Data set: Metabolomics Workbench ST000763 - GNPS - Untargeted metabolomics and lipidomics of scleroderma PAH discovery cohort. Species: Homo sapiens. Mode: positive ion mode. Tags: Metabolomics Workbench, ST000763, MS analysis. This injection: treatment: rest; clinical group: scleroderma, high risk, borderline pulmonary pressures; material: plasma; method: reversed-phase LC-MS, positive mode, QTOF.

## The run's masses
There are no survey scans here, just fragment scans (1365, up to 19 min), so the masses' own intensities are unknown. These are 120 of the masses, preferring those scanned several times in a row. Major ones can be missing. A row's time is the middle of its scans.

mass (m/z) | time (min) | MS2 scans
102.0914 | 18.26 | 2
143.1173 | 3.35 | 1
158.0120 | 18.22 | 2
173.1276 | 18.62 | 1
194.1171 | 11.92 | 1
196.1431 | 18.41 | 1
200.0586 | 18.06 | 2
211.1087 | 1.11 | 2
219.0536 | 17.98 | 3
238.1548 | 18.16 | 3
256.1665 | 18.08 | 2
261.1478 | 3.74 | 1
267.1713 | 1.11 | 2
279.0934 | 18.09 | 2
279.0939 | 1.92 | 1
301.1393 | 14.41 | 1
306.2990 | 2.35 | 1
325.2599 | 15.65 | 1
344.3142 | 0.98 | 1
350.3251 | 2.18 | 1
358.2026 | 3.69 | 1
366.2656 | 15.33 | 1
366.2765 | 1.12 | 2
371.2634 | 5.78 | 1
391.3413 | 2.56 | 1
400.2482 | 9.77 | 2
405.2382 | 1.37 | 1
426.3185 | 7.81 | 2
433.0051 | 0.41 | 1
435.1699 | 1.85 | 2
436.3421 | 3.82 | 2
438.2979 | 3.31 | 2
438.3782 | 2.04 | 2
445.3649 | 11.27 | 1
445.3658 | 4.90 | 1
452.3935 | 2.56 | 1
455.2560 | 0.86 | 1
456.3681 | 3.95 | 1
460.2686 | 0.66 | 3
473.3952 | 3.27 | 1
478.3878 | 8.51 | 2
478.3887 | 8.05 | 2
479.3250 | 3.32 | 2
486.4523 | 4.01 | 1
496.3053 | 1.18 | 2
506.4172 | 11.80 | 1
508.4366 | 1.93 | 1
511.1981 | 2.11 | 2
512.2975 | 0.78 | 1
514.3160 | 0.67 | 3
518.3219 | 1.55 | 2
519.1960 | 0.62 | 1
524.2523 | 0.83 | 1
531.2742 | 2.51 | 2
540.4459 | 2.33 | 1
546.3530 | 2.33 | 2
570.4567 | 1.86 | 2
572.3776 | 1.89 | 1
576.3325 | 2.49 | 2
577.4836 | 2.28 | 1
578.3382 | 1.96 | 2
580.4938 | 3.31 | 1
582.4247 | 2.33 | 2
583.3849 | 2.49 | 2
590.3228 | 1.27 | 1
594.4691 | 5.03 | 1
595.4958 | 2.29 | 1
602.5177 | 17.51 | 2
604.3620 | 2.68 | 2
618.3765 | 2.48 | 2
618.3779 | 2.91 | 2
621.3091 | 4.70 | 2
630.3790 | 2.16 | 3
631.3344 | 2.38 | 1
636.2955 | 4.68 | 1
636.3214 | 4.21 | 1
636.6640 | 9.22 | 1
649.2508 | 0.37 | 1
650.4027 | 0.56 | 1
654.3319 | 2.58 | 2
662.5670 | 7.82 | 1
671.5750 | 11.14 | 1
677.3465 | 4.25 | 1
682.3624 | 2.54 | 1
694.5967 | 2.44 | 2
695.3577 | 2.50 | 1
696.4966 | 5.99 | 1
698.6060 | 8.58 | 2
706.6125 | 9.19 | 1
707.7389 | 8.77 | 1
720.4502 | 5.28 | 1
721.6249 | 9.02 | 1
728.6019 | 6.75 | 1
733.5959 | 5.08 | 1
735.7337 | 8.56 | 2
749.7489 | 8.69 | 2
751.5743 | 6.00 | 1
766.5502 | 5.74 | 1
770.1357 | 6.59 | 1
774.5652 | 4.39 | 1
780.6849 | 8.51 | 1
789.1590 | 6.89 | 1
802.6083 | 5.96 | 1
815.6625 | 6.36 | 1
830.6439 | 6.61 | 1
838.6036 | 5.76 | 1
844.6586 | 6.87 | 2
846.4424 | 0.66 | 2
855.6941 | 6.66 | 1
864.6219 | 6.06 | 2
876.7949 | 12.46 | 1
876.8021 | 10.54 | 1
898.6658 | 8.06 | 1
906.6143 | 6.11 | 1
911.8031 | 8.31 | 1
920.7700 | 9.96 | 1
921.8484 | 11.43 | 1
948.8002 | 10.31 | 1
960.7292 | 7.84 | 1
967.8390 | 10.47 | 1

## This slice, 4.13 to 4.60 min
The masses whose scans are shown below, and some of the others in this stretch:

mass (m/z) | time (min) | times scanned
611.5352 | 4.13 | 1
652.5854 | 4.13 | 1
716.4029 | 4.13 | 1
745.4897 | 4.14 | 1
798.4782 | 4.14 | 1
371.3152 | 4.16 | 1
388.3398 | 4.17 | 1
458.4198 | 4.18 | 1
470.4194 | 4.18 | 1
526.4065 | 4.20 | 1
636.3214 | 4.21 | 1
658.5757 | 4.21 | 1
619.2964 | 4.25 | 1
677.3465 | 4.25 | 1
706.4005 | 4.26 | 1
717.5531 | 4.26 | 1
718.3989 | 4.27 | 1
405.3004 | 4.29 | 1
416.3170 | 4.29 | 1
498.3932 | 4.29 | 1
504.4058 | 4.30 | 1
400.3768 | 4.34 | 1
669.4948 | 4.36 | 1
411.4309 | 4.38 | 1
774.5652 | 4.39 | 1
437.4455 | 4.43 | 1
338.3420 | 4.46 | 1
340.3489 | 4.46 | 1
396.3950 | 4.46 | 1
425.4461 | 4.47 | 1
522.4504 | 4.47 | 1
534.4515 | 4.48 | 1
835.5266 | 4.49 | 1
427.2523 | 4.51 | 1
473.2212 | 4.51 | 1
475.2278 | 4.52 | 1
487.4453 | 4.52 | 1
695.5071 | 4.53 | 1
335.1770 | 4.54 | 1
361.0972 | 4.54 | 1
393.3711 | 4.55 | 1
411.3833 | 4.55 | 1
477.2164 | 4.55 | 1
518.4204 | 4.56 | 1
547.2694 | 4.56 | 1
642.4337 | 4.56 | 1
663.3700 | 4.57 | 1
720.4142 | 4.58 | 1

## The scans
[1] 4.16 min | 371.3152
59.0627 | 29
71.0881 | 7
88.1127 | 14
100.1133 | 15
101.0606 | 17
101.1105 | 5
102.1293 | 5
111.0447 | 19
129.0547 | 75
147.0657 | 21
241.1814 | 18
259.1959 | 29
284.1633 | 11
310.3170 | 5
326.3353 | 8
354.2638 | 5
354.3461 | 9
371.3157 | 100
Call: [M+H]+ of C22H42O4; best candidate, uncertain: Di(2-ethylhexyl) adipate, CCCCC(CC)COC(=O)CCCCC(=O)OCC(CC)CCCC.
Annotated peaks:
371.3157 C22H43O4+ precursor
241.1814 C14H25O3+ (C8H18O lost)
147.0657 C6H11O4+
129.0547 C6H9O3+
111.0447 C6H7O2+
101.0606 C5H9O2+
Possible structures for C22H42O4 [M+H]+ (probability):
Di(2-ethylhexyl) adipate, CCCCC(CC)COC(=O)CCCCC(=O)OCC(CC)CCCC, p=0.63
Dioctyl adipate, CCCCCCCCOC(=O)CCCCC(=O)OCCCCCCCC, p=0.10
not listed, p=0.27

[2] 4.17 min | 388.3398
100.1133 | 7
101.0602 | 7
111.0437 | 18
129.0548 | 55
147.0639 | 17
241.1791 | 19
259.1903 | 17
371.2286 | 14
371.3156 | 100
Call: Comes out with scan 1, and the two masses fit one molecule, C22H42O4, as [M+H]+ there and [M+NH4]+ here. Likely Di(2-ethylhexyl) adipate, CCCCC(CC)COC(=O)CCCCC(=O)OCC(CC)CCCC (C22H42O4, [M+NH4]+).
Annotated peaks:
371.3156 C22H43O4+ (NH3 lost)
259.1903 C14H27O4+ (C8H19N lost)
129.0548 C6H9O3+
111.0437 C6H7O2+
101.0602 C5H9O2+
Possible structures for C22H42O4 [M+NH4]+ (probability):
Di(2-ethylhexyl) adipate, CCCCC(CC)COC(=O)CCCCC(=O)OCC(CC)CCCC, p=0.84
Dioctyl adipate, CCCCCCCCOC(=O)CCCCC(=O)OCCCCCCCC, p=0.07
not listed, p=0.09

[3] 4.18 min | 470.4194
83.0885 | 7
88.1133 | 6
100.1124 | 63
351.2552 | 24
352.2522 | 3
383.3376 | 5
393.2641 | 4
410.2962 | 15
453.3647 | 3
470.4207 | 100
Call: Ion formula C28H56NO4+; adduct and structure open. A better scan would help confirm this.
Annotated peaks:
470.4207 C28H56NO4+ precursor
100.1124 C6H14N+

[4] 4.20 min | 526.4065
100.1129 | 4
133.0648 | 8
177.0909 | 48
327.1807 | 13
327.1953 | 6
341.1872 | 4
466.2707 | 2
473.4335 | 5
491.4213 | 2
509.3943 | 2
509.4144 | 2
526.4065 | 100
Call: By mass alone: 100.1129 C6H14N+. Formula candidates: C30H56NO6+ 0.11.

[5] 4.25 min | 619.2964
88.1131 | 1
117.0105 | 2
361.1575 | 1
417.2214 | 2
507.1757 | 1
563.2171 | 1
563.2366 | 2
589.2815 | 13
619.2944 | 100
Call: Mass differences fit C4H8 to 563.2366. By mass alone: 88.1131 C5H14N+.

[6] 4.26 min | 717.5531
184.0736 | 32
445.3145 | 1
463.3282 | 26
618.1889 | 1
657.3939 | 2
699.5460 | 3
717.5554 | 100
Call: Formula candidates: C39H78N2O7P+ 0.60. Top candidate: [M+H]+ of C39H77N2O7P. Under C39H78N2O7P+: fragments: 699.5460 C39H76N2O6P+, 463.3282 C23H48N2O5P+, 184.0736 C5H15NO4P+.

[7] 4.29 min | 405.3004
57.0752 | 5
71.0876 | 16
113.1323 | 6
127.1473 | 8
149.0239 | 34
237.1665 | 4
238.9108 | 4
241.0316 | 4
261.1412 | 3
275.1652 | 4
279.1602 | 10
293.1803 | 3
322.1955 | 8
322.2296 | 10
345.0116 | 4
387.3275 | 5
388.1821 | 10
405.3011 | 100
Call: Likely formula C25H40O4 ([M+H]+, ion C25H41O4+).
Annotated peaks:
405.3011 C25H41O4+ precursor
322.2296 C23H30O+•
279.1602 C16H23O4+ (C9H18 lost)
275.1652 C17H23O3+ (C8H18O lost)
149.0239 C8H5O3+
127.1473 C9H19+
113.1323 C8H17+

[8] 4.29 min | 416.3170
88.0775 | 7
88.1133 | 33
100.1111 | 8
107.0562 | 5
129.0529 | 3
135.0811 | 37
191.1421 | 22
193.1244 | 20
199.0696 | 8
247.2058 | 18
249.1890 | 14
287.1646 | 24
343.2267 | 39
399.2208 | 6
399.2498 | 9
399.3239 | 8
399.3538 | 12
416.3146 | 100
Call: Ion formula C26H42NO3+; adduct and structure open. A better scan would help confirm this.
Annotated peaks:
416.3146 C26H42NO3+ precursor
343.2267 C22H31O3+ (C4H11N lost)
287.1646 C18H23O3+ (C8H19N lost)
247.2058 C17H27O+ (C9H15NO2 lost)
191.1421 C13H19O+
135.0811 C9H11O+
100.1111 C6H14N+

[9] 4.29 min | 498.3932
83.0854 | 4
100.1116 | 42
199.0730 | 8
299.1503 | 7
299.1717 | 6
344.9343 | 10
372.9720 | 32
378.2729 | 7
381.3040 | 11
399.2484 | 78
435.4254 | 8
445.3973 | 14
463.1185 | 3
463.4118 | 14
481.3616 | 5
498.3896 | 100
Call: By mass alone: 100.1116 C6H14N+, 83.0854 C6H11+.

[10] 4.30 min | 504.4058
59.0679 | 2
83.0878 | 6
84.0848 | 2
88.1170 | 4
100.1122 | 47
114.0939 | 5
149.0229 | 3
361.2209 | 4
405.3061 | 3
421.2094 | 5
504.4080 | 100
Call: Ion formula probably C31H54NO4+. A better scan would help confirm this.
Annotated peaks:
504.4080 C31H54NO4+ precursor
149.0229 C8H5O3+
100.1122 C6H14N+

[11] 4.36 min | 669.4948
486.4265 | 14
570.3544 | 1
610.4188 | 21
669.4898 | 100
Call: Likely formula C35H71N2O6P ([M+Na]+, ion C35H71N2NaO6P+).
Annotated peaks:
669.4898 C35H71N2NaO6P+ precursor
610.4188 C32H62NNaO6P+ (C3H9N lost)
486.4265 C30H57NNaO2+ (C5H14NO4P lost)

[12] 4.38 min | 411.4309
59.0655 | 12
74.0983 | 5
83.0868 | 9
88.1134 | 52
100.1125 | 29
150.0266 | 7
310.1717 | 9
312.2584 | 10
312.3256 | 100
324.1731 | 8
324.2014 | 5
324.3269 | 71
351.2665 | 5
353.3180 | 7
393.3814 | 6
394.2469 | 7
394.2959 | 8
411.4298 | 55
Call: Ion formula probably C26H55N2O+. A better scan would help confirm this.
Annotated peaks:
411.4298 C26H55N2O+ precursor
324.3269 C21H42NO+ (C5H13N lost)
312.3256 C20H42NO+ (C6H13N lost)
100.1125 C6H14N+
Possible structures for C26H55N2O [M]+ (probability):
dimethyl-[3-(octadecanoylamino)propyl]-propylazanium, CCCCCCCCCCCCCCCCCC(=O)NCCC[N+](C)(C)CCC, p=0.07
diethyl-methyl-[3-(octadecanoylamino)propyl]azanium, CCCCCCCCCCCCCCCCCC(=O)NCCC[N+](C)(CC)CC, p=0.06
not listed, p=0.87

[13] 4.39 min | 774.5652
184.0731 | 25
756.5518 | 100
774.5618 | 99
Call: Probably PC 34:2;O, C42H80NO9P, as [M+H]+.
Annotated peaks:
774.5618 C42H81NO9P+ precursor
756.5518 C42H79NO8P+ (H2O lost)
184.0731 C5H15NO4P+

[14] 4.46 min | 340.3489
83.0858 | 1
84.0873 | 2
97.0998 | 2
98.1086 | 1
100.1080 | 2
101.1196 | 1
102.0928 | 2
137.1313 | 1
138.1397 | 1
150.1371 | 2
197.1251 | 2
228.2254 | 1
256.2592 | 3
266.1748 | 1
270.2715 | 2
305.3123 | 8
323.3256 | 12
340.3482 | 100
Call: Mass differences fit H2O + NH3 to 305.3123. By mass alone: 83.0858 C6H11+.

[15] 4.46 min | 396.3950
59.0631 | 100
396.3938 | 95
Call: Ion formula probably C24H50N3O+. Another ion of the same compound would help confirm this.

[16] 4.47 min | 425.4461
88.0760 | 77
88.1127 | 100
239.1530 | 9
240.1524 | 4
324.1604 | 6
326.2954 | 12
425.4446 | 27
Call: Ion formula probably C27H57N2O+. A better scan would help confirm this.
Annotated peaks:
425.4446 C27H57N2O+ precursor
88.1127 C5H14N+
88.0760 C4H10NO+

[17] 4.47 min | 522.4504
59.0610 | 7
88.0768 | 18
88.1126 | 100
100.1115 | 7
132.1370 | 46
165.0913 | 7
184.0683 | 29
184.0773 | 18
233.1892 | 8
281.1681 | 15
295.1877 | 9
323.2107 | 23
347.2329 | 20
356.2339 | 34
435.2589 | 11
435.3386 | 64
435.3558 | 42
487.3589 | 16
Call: By mass alone: 100.1115 C6H14N+, 88.1126 C5H14N+, 88.0768 C4H10NO+, 59.0610 C2H7N2+.

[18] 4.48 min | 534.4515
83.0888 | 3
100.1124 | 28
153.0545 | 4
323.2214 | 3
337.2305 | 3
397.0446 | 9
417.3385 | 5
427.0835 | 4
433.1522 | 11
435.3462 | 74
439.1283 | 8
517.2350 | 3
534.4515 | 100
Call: Formula candidates: C33H60NO4+ 0.50. Under C33H60NO4+: assigned product ions: 435.3462 C27H47O4+, 323.2214 C19H31O4+, 153.0545 C8H9O3+.

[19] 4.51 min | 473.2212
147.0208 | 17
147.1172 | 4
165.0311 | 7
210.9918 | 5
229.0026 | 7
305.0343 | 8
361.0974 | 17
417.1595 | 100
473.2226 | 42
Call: Mass differences fit C4H8 to 417.1595. Formula candidates: C23H39O6P2+ 0.31.

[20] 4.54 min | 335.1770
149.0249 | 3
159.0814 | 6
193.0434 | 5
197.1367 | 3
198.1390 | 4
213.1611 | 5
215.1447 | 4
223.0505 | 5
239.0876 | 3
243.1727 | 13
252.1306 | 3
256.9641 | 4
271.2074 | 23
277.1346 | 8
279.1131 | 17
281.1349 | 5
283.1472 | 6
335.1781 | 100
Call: Ion formula probably C19H28O3P+. May be an in-source fragment.

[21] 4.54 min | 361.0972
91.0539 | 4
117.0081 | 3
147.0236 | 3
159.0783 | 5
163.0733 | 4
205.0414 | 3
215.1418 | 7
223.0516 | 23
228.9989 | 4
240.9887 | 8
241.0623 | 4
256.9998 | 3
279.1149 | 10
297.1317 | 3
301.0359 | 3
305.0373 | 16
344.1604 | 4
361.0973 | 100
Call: Ion formula probably C15H23O6P2+. May be an in-source fragment.

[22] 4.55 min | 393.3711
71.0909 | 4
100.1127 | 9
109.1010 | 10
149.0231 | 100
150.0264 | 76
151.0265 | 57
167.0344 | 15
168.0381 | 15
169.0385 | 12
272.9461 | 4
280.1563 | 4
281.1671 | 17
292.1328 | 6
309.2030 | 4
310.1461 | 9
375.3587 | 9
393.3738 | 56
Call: Ion formula probably C26H49O2+. Another ion of the same compound would help confirm this. Some main peaks are unassigned, so the spectrum may be mixed.

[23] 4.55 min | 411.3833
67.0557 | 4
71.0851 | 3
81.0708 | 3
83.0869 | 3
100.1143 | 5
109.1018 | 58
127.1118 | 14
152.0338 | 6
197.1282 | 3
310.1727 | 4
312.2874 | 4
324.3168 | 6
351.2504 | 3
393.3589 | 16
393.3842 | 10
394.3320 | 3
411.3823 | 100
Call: Likely formula C26H50O3 ([M+H]+, ion C26H51O3+).
Annotated peaks:
411.3823 C26H51O3+ precursor
127.1118 C8H15O+
109.1018 C8H13+
81.0708 C6H9+
71.0851 C5H11+
Possible structures for C26H50O3 [M+H]+ (probability):
4-(oxolan-2-yl)butan-2-yl octadecanoate, CCCCCCCCCCCCCCCCCC(=O)OC(C)CCC1CCCO1, p=0.13
octyl (Z,12R)-12-hydroxyoctadec-9-enoate, CCCCCCCCOC(=O)CCCCCCCC=CCC(O)CCCCCC, p=0.08
not listed, p=0.79

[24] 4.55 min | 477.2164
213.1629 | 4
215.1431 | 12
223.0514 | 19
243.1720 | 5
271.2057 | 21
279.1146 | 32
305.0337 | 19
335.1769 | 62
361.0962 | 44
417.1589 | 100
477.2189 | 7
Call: Formula candidates: C31H29N2O3+ 0.28.

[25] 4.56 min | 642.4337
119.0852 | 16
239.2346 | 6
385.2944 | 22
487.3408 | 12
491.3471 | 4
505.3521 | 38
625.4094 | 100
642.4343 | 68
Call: Mass differences fit NH3 to 625.4094. By mass alone: 119.0852 C9H11+. Formula candidates: C33H60N3O9+ 0.14.

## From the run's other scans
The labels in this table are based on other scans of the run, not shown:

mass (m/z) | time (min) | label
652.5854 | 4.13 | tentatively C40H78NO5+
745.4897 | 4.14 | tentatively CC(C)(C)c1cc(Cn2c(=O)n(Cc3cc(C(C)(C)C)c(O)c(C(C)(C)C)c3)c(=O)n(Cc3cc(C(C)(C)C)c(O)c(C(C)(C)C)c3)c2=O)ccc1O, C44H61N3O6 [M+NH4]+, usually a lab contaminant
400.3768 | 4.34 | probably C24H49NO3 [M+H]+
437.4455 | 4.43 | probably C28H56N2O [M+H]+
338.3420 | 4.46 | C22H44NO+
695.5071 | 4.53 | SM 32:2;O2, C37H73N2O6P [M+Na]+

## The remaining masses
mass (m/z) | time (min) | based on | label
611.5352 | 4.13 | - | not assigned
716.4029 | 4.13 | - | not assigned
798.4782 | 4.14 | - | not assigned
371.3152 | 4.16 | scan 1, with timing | probably [M+H]+ of the molecule that gives 388.3398 (likely Di(2-ethylhexyl) adipate), usually a lab contaminant
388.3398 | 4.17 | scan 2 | likely Di(2-ethylhexyl) adipate, C22H42O4 [M+NH4]+, usually a lab contaminant
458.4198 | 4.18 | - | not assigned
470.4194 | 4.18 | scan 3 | probably C28H56NO4+
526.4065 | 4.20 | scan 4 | not assigned
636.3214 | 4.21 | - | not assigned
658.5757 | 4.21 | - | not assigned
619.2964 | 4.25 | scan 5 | not assigned
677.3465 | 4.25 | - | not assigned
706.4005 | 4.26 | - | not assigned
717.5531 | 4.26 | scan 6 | not assigned
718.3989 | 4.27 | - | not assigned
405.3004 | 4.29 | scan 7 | probably C25H40O4 [M+H]+
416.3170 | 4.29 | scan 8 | probably C26H42NO3+
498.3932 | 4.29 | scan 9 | not assigned
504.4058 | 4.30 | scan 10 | tentatively C31H54NO4+
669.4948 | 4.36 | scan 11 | probably C35H71N2O6P [M+Na]+
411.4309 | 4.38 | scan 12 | tentatively C26H55N2O+
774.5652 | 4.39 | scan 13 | likely PC 34:2;O, C42H80NO9P [M+H]+
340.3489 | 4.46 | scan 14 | not assigned
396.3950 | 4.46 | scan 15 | tentatively C24H50N3O+
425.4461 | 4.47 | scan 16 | tentatively C27H57N2O+
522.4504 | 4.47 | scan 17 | not assigned
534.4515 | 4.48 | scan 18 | not assigned
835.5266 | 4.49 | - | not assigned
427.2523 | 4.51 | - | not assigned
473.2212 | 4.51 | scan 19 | not assigned
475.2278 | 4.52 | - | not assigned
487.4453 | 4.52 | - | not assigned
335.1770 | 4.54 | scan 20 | tentatively C19H28O3P+
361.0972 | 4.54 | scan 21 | tentatively C15H23O6P2+
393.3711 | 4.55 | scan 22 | tentatively C26H49O2+ (the spectrum may be mixed)
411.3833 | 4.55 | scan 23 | probably C26H50O3 [M+H]+
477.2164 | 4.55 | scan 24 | not assigned
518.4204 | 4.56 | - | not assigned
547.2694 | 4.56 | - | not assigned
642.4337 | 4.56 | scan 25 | not assigned
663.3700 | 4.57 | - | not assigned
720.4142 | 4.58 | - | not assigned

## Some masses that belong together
- At 4.17 min, 2 masses probably come from one molecule, likely Di(2-ethylhexyl) adipate (C22H42O4), usually a lab contaminant: 388.3398 [M+NH4]+ and 371.3152 [M+H]+.